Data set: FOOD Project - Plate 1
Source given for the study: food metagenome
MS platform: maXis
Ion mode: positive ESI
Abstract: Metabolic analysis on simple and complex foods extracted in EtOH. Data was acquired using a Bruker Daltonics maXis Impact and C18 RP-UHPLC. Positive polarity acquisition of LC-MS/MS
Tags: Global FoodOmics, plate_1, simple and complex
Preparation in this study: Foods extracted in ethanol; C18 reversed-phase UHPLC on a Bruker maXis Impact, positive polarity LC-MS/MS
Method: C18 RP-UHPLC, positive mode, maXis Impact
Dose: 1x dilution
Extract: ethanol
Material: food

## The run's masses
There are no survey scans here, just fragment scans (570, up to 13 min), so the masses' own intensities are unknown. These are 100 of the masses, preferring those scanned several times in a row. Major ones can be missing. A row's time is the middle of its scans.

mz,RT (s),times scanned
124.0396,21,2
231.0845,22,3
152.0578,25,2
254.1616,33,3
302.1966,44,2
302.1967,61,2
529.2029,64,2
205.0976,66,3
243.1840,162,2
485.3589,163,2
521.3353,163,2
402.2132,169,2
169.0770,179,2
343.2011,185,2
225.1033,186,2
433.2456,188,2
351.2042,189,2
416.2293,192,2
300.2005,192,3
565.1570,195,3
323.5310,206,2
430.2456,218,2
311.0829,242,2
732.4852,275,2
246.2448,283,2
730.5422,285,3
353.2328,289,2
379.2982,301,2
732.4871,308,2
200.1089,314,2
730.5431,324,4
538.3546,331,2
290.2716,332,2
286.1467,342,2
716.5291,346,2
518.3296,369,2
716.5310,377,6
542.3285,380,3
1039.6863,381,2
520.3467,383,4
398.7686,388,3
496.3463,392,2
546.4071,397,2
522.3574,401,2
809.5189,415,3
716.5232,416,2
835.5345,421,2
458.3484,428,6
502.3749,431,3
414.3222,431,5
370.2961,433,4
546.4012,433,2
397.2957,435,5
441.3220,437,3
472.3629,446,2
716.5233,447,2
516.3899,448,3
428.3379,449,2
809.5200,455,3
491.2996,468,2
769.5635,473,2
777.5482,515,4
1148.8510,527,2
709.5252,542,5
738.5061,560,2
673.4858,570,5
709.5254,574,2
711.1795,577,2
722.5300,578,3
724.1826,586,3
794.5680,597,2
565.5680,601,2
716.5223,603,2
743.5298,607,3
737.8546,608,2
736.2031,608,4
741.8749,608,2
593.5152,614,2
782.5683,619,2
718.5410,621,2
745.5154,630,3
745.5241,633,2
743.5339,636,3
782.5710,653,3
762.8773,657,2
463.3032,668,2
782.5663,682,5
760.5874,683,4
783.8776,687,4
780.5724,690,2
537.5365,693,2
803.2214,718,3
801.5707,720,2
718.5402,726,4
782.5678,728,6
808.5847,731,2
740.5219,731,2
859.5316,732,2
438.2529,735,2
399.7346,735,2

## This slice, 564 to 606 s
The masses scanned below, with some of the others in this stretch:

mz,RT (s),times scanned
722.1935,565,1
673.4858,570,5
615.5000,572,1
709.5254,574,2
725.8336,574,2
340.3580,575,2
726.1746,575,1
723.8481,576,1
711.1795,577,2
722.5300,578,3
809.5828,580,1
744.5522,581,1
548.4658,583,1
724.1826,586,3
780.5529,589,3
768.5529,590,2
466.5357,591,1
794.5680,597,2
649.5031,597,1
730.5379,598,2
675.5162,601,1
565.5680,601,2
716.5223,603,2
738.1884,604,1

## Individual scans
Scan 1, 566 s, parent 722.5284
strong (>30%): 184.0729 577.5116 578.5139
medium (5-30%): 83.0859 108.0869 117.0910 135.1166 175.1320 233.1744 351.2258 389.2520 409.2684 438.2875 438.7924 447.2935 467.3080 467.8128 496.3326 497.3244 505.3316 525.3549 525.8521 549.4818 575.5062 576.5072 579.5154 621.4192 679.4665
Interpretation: Small ions: 135.1166 C10H15+, 83.0859 C6H11+.

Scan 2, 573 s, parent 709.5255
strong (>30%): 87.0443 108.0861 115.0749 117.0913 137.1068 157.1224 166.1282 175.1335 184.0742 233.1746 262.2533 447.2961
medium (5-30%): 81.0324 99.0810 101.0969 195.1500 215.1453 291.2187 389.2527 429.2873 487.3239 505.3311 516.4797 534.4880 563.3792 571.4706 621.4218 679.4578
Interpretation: Small ions: 101.0969 C6H13O+, 87.0443 C4H7O2+.

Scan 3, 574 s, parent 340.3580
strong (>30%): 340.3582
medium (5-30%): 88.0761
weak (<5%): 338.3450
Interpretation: Likely formula C22H45NO ([M+H]+, ion C22H46NO+).
Structure candidates for C22H45NO [M+H]+, most likely first: N-octadecylbutanamide, CCCCCCCCCCCCCCCCCCNC(=O)CCC (0.11); 4-octadecylmorpholine, CCCCCCCCCCCCCCCCCCN1CCOCC1 (0.06); 2-methyl-N-octadecylpropanamide, CCCCCCCCCCCCCCCCCCNC(=O)C(C)C (0.03); something else (0.80)

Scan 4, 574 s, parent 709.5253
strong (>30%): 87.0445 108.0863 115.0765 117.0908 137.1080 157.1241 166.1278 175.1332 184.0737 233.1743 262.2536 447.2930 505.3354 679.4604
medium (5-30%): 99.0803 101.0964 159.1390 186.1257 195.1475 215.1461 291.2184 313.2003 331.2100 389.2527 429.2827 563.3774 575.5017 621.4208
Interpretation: Small ions: 159.1390 C9H19O2+, 137.1080 C8H13N2+, 115.0765 C6H11O2+, 87.0445 C4H7O2+.

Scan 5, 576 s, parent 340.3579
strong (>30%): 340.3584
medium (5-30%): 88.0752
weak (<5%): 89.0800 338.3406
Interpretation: Ion formula C22H46NO+; adduct and structure open. This scan alone may not settle the call.

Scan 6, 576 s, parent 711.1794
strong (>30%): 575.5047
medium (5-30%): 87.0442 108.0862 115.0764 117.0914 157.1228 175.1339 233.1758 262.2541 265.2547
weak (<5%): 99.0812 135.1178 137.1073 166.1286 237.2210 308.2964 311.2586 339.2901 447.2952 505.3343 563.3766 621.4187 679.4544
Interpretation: Small ions: 115.0764 C6H11O2+, 87.0442 C4H7O2+.

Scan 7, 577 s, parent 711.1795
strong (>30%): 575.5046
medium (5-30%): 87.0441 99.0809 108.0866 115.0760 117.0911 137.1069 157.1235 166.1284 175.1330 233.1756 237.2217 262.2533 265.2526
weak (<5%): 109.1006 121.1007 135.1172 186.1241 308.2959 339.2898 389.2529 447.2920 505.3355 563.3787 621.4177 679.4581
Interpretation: Small ions: 157.1235 C9H17O2+, 87.0441 C4H7O2+.

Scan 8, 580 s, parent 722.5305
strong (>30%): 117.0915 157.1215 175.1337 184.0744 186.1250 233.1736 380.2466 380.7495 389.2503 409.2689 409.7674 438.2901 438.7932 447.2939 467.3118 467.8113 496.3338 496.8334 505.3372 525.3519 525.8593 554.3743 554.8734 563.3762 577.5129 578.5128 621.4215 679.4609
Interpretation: No confident match or formula.

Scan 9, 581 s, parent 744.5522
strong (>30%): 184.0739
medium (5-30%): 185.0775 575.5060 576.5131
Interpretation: Fragments: 575.5060 C37H67O4+, 184.0739 C5H15NO4P+. Ion formula C41H79NO8P+; adduct and structure open. Class: Glycerophospholipids.

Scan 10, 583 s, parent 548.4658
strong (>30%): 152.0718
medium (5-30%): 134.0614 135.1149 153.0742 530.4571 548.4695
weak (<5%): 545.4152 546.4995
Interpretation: Fragments: 530.4571 C34H60NO3+, 152.0718 C8H10NO2+, 134.0614 C8H8NO+. Likely formula C34H61NO4 ([M+H]+, ion C34H62NO4+).
Structure candidates for C34H61NO4 [M+H]+, most likely first: CCCCCCCCCCCCCCCCCCCCCCCCCC(=O)NCC(O)c1ccc(O)c(O)c1 (in silico) (0.21); something else (0.79)

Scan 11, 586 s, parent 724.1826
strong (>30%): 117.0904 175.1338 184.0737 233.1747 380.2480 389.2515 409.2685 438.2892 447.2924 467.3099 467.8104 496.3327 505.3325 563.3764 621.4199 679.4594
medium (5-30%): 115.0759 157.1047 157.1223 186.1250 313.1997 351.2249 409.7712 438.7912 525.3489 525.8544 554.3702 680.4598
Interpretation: No confident match or formula.

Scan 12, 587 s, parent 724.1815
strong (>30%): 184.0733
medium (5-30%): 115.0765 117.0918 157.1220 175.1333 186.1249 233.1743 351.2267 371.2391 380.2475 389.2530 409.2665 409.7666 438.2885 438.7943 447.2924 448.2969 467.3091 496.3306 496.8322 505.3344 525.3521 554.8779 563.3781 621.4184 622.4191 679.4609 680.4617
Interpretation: Small ions: 117.0918 C6H13O2+, 115.0765 C6H11O2+.

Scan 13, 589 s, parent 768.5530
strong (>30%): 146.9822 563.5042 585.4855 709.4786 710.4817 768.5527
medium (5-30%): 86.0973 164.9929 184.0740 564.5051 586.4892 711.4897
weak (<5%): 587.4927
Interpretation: Mass differences fit C3H9N to 709.4786. Assigned product ions: 709.4786 C38H71NaO8P+, 146.9822 C2H5NaO4P+. Likely formula C41H80NO8P ([M+Na]+, ion C41H80NNaO8P+).

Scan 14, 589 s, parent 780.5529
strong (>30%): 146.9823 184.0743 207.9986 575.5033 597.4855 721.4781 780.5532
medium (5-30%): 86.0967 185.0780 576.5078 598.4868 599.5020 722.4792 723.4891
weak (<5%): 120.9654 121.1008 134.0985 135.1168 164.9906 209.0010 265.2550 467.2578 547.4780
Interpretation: Mass differences fit C3H9N to 721.4781. Assigned ions: 207.9986 C3H8NNaO6P+, 146.9823 C2H5NaO4P+. Ion formula probably C42H80NNaO8P+. Class: Glycerophospholipids.

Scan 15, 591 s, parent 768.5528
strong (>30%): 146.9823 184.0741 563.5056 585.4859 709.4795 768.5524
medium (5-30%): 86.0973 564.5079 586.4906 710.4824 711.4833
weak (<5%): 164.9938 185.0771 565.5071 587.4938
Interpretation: Mass differences fit C3H9N to 709.4795. Assigned product ions: 709.4795 C40H70O8P+, 585.4859 C38H65O4+, 563.5056 C36H67O4+, 184.0741 C5H15NO4P+. Ion formula probably C43H79NO8P+. Class: Glycerophospholipids.

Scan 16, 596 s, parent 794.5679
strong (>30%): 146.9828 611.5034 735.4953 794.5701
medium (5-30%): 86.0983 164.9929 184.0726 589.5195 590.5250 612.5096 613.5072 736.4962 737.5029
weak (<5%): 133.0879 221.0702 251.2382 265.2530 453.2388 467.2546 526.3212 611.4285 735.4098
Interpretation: Mass differences fit C3H9N to 735.4953. Fragment formulas: 735.4953 C42H72O8P+, 589.5195 C38H69O4+. Ion formula probably C45H81NO8P+.

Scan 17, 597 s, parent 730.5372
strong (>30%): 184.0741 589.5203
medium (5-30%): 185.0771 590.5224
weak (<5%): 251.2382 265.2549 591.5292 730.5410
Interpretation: Ion formula C40H77NO8P+; adduct and structure open. Class: Glycerophospholipids.

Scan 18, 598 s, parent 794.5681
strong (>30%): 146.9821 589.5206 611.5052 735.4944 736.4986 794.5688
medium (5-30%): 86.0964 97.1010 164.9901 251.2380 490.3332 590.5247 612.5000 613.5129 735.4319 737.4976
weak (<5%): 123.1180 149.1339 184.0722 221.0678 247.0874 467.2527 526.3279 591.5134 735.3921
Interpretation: Mass differences fit C3H9N to 735.4944. Fragment formulas: 735.4944 C40H73NaO8P+, 251.2380 C17H31O+, 146.9821 C2H5NaO4P+, 86.0964 C5H12N+. Ion formula probably C43H82NNaO8P+.

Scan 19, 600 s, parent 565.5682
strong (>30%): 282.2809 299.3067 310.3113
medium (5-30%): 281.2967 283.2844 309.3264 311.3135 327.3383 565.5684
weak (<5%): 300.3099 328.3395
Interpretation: Assigned ions: 310.3113 C20H40NO+, 299.3067 C18H39N2O+, 282.2809 C18H36NO+. [M+H]+ of C36H72N2O2; probably N-[2-(hexadecanoylamino)ethyl]octadecanamide, CCCCCCCCCCCCCCCCCC(=O)NCCNC(=O)CCCCCCCCCCCCCCC or a near isomer. Class: Fatty Acyls.

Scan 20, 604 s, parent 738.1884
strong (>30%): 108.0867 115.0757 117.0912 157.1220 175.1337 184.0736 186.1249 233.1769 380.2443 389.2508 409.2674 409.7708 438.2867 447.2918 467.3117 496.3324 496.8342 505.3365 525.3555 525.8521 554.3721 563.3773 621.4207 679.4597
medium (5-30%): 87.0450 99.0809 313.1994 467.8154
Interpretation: Small ions: 87.0450 C4H7O2+.

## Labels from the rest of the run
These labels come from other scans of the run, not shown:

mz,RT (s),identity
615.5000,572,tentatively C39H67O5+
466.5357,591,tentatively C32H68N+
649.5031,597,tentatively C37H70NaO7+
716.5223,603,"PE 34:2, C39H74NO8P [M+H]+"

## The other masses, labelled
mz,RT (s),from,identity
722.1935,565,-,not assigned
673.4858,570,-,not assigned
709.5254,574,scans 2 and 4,not assigned
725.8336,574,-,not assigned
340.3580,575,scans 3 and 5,probably C22H45NO [M+H]+
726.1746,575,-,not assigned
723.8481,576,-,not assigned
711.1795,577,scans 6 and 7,not assigned
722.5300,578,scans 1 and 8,not assigned
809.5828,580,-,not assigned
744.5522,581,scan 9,C41H79NO8P+
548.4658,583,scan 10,probably C34H61NO4 [M+H]+
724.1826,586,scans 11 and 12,not assigned
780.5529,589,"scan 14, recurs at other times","tentatively C42H80NNaO8P+ (perhaps background, or a peak's tail)"
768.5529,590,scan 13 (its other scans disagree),probably C41H80NO8P [M+Na]+
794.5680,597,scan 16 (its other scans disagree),tentatively C45H81NO8P+
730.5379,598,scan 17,C40H77NO8P+
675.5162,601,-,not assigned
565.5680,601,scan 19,"likely N-[2-(hexadecanoylamino)ethyl]octadecanamide or an isomer, C36H72N2O2 [M+H]+, usually a lab contaminant"
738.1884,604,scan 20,not assigned